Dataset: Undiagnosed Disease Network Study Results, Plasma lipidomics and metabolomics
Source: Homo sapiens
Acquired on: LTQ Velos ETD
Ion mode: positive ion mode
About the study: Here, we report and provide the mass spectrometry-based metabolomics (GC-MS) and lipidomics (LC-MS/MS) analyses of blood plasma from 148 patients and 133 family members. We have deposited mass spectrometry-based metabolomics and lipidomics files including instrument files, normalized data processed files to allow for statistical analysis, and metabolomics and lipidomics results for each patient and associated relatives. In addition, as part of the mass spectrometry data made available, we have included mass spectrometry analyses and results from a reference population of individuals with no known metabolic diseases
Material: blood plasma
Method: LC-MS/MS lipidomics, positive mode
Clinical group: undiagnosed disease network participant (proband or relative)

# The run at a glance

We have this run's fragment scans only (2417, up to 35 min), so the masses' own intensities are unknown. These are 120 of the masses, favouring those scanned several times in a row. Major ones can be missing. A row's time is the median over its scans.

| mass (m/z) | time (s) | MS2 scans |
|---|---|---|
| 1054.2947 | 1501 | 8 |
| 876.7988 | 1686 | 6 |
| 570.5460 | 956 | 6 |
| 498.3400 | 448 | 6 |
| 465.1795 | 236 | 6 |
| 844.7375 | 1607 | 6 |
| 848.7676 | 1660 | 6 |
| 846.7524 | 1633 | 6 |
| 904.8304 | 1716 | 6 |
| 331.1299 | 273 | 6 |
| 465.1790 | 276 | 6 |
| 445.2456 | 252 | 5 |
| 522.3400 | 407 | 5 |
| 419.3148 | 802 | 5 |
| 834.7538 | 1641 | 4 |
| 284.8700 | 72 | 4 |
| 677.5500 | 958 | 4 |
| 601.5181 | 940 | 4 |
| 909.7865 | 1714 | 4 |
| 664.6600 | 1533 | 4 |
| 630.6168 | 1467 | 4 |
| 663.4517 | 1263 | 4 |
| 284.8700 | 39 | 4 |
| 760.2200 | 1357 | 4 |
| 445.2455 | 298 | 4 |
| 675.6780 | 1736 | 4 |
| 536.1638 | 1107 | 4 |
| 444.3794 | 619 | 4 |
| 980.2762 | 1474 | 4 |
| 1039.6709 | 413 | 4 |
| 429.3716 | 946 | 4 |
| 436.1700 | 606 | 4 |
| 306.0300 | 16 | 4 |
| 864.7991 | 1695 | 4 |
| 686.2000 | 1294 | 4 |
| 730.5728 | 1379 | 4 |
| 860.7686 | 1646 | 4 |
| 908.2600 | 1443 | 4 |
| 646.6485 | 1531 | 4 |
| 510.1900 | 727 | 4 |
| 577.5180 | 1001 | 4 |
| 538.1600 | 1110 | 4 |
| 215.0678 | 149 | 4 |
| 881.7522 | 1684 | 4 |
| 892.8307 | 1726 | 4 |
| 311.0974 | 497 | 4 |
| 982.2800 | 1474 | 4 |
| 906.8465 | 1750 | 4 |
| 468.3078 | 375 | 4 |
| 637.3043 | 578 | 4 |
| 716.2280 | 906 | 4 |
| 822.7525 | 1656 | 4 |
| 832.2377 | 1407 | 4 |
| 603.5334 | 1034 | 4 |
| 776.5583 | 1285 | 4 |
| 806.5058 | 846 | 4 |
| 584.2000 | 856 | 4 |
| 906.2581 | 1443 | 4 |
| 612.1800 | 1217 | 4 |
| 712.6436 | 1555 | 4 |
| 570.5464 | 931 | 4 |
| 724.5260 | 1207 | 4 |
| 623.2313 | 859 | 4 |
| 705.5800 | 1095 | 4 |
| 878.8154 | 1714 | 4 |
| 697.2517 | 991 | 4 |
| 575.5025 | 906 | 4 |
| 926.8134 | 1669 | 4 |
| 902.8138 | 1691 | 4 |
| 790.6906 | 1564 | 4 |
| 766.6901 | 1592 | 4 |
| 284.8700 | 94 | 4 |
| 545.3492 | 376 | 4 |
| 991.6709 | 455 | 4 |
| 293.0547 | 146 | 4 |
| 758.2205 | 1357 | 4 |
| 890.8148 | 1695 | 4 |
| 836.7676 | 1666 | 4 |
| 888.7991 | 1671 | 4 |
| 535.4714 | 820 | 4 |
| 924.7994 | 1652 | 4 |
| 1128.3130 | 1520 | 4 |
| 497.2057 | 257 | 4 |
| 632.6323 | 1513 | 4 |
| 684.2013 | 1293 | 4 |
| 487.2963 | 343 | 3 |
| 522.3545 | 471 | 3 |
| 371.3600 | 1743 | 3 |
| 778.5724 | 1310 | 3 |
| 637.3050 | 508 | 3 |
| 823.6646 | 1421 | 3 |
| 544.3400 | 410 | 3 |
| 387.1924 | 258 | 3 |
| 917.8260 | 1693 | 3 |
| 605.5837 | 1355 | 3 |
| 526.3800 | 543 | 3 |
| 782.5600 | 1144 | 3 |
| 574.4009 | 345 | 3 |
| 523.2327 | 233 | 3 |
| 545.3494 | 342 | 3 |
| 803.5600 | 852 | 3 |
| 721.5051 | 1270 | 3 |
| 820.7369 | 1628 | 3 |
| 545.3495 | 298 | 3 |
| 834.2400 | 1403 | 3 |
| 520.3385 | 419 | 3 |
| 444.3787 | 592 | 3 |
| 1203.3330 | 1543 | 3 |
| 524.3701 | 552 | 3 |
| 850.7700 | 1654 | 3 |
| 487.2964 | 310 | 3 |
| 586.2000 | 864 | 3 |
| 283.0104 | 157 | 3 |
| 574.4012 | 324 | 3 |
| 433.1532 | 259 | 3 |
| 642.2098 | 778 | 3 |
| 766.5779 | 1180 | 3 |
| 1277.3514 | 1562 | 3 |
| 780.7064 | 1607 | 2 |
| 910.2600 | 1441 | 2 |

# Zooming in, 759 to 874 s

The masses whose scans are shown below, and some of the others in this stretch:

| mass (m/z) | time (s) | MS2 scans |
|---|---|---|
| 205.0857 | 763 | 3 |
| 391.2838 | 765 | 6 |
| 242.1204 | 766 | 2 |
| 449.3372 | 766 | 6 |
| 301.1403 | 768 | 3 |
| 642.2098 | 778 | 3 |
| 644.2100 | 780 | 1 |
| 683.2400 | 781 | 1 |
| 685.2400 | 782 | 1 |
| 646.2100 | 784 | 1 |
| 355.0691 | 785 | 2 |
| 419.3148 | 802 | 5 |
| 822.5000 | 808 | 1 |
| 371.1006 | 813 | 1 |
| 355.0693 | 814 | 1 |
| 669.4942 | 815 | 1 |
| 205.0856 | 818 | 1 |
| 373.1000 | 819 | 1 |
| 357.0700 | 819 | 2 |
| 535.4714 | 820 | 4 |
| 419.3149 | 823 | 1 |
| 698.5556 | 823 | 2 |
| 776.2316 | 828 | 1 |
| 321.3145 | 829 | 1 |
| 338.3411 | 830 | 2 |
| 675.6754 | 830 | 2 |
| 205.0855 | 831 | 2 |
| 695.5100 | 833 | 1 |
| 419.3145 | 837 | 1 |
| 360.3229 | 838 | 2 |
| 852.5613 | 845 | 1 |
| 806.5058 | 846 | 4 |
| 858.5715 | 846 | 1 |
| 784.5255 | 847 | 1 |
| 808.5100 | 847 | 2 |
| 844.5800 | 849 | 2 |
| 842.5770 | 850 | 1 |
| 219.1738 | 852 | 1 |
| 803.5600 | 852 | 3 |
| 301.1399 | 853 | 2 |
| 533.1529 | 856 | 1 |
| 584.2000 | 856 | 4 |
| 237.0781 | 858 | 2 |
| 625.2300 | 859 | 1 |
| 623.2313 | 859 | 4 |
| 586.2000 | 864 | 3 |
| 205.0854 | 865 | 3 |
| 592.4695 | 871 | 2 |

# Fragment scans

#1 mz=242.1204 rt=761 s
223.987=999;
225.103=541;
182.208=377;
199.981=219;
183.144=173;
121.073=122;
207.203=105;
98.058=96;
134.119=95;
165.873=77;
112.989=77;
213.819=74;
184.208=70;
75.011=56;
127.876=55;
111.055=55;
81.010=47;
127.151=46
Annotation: Ion formula probably C12H20NO2S+. A better scan would help confirm this. Much of the strong signal is not assigned to this ion.

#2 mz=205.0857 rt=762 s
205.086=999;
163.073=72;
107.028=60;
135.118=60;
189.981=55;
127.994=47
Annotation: Ion formula probably C12H13O3+. A better scan would help confirm this.

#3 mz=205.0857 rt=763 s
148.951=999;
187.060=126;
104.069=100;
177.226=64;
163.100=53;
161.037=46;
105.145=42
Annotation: Ion formula probably C12H13O3+. A better scan would help confirm this. Much of the strong signal is not assigned to this ion.

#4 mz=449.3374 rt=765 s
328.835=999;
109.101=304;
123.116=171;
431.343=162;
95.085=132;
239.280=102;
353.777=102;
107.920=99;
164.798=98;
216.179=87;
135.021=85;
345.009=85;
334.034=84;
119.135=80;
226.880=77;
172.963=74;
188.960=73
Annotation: Ion formula probably C26H45N2O4+. A better scan would help confirm this.

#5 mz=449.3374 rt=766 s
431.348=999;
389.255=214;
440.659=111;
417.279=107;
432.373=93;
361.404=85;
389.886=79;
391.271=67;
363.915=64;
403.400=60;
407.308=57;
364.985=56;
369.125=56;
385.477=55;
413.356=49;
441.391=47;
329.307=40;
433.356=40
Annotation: Ion formula probably C26H45N2O4+. A better scan would help confirm this. Much of the strong signal is not assigned to this ion.

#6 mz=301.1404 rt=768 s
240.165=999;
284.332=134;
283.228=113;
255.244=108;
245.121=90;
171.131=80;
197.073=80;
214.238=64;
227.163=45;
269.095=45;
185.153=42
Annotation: Ion formula probably C16H22NaO4+. A better scan would help confirm this.

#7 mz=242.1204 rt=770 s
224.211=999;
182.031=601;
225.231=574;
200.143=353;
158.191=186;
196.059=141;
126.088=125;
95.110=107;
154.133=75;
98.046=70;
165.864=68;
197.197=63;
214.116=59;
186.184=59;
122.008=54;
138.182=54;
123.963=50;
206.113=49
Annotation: Ion formula probably C12H20NO2S+. A better scan would help confirm this. Much of the strong signal is not assigned to this ion.

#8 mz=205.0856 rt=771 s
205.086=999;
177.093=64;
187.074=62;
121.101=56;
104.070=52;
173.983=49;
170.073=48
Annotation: Mass differences fit H2O to 187.074. Ion formula probably C12H13O3+.
Possible structures for C12H12O3 [M+H]+ (probability):
  0.09 5-hydroxy-2,2-dimethylchromene-6-carbaldehyde, CC1(C)C=Cc2c(ccc(C=O)c2O)O1
  0.04 trispiro[2.1.25.1.29.13]dodecane-4,8,12-trione, O=C1C2(CC2)C(=O)C2(CC2)C(=O)C12CC2
  0.87 other

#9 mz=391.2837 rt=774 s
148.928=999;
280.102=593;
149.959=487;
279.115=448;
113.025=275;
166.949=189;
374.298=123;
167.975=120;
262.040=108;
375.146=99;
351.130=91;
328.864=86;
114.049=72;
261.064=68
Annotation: Ion formula probably C24H39O4+. A better scan would help confirm this. Much of the strong signal is not assigned to this ion.

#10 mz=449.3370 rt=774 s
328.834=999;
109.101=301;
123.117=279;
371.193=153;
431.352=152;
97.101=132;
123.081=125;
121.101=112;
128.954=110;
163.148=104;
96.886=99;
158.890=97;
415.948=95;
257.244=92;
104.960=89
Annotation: Ion formula probably C26H45N2O4+. A better scan would help confirm this.

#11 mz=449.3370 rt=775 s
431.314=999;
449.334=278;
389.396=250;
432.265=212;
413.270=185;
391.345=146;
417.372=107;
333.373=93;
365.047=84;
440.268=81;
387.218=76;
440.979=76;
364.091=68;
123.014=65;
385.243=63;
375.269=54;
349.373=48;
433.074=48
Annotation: Ion formula probably C26H45N2O4+. A better scan would help confirm this. Much of the strong signal is not assigned to this ion.

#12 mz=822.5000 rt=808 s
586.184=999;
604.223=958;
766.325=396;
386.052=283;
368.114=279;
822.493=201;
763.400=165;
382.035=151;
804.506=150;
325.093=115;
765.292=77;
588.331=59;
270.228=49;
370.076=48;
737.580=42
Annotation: Ion formula probably C48H69N3NaO7+. A better scan would help confirm this. Much of the strong signal is not assigned to this ion.

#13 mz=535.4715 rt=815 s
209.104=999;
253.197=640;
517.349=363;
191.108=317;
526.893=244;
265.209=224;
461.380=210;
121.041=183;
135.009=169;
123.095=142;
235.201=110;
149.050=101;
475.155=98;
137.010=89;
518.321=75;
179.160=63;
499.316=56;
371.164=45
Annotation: Ion formula C34H63O4+; adduct and structure open. A better scan would help confirm this. Much of the strong signal is not assigned to this ion.

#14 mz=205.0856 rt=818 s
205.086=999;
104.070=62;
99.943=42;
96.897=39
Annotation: Ion formula probably C12H13O3+. A better scan would help confirm this.

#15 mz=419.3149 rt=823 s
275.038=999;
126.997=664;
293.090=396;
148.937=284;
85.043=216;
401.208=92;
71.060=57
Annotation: Ion formula C26H43O4+; adduct and structure open. A better scan would help confirm this. Much of the strong signal is not assigned to this ion.

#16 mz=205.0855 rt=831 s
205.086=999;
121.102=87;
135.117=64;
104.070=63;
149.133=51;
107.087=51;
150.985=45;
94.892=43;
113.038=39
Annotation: Ion formula C12H13O3+; adduct and structure open. A better scan would help confirm this.

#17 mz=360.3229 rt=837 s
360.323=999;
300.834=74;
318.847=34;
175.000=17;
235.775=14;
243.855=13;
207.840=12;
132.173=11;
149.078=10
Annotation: Ion formula C22H43NNaO+; adduct and structure open. This ion alone may not settle the call.

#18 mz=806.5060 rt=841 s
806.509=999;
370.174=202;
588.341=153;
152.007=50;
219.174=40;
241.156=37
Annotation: [M+Na]+ of C48H69N3O6; a weak lead is CC(C)Cc1cc(Cn2c(=O)n(Cc3cc(CC(C)C)c(O)c(C(C)(C)C)c3)c(=O)n(Cc3cc(CC(C)C)c(O)c(C(C)(C)C)c3)c2=O)cc(C(C)(C)C)c1O or something close to it. Likely class: Benzene and substituted derivatives.

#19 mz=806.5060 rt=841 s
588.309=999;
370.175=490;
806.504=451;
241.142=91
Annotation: C48H69N3NaO6+; most likely C48H69N3O6 as [M+Na]+. No structure assigned. Likely class: Benzene and substituted derivatives. A better scan would help confirm this.

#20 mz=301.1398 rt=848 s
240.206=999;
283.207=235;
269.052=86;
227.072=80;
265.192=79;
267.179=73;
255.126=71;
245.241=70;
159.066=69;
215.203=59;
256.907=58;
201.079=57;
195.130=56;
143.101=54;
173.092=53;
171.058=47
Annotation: Fragments with one fitting formula: 173.092 C7H13N2O3+, 159.066 C8H7N4+. Formula: undetermined. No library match.

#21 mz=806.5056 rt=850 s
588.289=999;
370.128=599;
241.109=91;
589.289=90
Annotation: Ion formula probably C48H69N3NaO6+. A better scan would help confirm this.

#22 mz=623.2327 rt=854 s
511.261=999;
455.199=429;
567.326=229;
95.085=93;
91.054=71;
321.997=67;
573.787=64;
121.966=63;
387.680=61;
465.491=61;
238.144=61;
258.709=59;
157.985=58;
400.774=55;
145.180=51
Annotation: Fragments with one fitting formula: 95.085 C7H11+, 91.054 C7H7+. Formula: undetermined. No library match.

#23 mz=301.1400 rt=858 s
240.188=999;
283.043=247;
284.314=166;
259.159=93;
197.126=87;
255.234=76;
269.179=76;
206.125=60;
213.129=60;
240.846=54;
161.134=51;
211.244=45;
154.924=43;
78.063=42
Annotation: Ion formula probably C16H22NaO4+. A better scan would help confirm this.

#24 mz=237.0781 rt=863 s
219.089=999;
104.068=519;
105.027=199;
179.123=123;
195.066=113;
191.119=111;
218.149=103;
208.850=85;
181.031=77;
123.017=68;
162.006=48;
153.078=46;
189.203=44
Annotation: Ion formula probably C12H14ClN2O+. A better scan would help confirm this. Much of the strong signal is not assigned to this ion.

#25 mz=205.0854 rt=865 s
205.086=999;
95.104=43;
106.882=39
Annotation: Ion formula probably C12H13O3+. A better scan would help confirm this.

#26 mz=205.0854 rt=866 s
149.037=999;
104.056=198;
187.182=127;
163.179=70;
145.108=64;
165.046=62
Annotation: Ion formula probably C12H13O3+. A better scan would help confirm this.

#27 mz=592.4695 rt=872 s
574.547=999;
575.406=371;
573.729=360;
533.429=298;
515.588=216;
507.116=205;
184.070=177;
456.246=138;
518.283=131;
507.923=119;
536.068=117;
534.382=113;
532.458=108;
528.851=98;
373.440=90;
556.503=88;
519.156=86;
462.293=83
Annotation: Ion formula C32H67NO6P+; adduct and structure open. A better scan would help confirm this. Much of the strong signal is not assigned to this ion.

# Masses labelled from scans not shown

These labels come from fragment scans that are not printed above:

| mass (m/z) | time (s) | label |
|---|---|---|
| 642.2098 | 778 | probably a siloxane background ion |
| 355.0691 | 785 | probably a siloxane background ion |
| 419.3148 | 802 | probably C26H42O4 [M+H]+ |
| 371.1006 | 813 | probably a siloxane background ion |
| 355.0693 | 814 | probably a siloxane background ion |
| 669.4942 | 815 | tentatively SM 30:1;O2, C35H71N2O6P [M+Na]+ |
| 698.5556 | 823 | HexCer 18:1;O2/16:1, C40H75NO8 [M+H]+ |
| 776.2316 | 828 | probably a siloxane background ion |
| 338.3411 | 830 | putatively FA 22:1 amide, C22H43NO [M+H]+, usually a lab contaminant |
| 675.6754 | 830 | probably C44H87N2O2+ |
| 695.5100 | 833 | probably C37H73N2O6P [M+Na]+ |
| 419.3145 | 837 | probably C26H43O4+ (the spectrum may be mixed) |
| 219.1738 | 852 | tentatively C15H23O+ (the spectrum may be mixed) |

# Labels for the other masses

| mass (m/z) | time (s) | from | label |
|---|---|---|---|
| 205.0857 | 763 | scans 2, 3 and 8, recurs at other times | tentatively C12H13O3+ (perhaps background, or a peak's tail) |
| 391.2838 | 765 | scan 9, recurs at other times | tentatively C24H39O4+ (the spectrum may be mixed) (perhaps background, or a peak's tail) |
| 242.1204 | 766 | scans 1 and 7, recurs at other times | tentatively C12H20NO2S+ (the spectrum may be mixed) (perhaps background, or a peak's tail) |
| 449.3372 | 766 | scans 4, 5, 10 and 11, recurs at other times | tentatively C26H45N2O4+ (perhaps background, or a peak's tail) |
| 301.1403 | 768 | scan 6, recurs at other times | tentatively C16H22NaO4+ (perhaps background, or a peak's tail) |
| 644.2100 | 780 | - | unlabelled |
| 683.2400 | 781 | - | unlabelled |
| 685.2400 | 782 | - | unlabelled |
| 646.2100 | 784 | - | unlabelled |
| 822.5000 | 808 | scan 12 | tentatively C48H69N3NaO7+ (the spectrum may be mixed) |
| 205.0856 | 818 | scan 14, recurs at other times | tentatively C12H13O3+ (perhaps background, or a peak's tail) |
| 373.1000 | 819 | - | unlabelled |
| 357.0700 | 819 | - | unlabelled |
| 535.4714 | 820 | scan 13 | probably C34H63O4+ (the spectrum may be mixed) |
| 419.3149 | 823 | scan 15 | probably C26H43O4+ (the spectrum may be mixed) |
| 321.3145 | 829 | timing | probably [M+H-NH3]+ of the molecule that gives 338.3411 (putatively FA 22:1 amide), usually a lab contaminant |
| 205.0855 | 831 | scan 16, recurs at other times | probably C12H13O3+ (perhaps background, or a peak's tail) |
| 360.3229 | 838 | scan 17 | probably C22H43NNaO+ |
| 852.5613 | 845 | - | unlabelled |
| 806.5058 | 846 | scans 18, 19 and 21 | tentatively CC(C)Cc1cc(Cn2c(=O)n(Cc3cc(CC(C)C)c(O)c(C(C)(C)C)c3)c(=O)n(Cc3cc(CC(C)C)c(O)c(C(C)(C)C)c3)c2=O)cc(C(C)(C)C)c1O or an isomer, C48H69N3O6 [M+Na]+, usually a lab contaminant |
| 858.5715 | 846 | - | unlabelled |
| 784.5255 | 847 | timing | probably [M+H]+ of the molecule that gives 806.5058 (C48H69N3O6), usually a lab contaminant |
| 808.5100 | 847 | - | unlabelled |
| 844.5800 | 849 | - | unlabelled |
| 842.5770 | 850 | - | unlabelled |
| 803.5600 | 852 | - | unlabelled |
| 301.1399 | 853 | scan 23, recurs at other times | tentatively C16H22NaO4+ (perhaps background, or a peak's tail) |
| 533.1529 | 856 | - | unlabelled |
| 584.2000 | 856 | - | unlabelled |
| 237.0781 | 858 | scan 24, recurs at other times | tentatively C12H14ClN2O+ (the spectrum may be mixed) (perhaps background, or a peak's tail) |
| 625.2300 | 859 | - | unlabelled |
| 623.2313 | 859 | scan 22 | unlabelled |
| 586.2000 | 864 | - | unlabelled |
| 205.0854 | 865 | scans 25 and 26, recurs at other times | tentatively C12H13O3+ (perhaps background, or a peak's tail) |
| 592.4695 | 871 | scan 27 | probably C32H67NO6P+ (the spectrum may be mixed) |

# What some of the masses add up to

- At 830 s, 2 masses probably come from one molecule, putatively FA 22:1 amide (C22H43NO), usually a lab contaminant: 338.3411 [M+H]+ and 321.3145 [M+H-NH3]+.
- At 846 s, 2 masses probably come from one molecule, tentatively CC(C)Cc1cc(Cn2c(=O)n(Cc3cc(CC(C)C)c(O)c(C(C)(C)C)c3)c(=O)n(Cc3cc(CC(C)C)c(O)c(C(C)(C)C)c3)c2=O)cc(C(C)(C)C)c1O or an isomer (C48H69N3O6), usually a lab contaminant: 806.5058 [M+Na]+ and 784.5255 [M+H]+.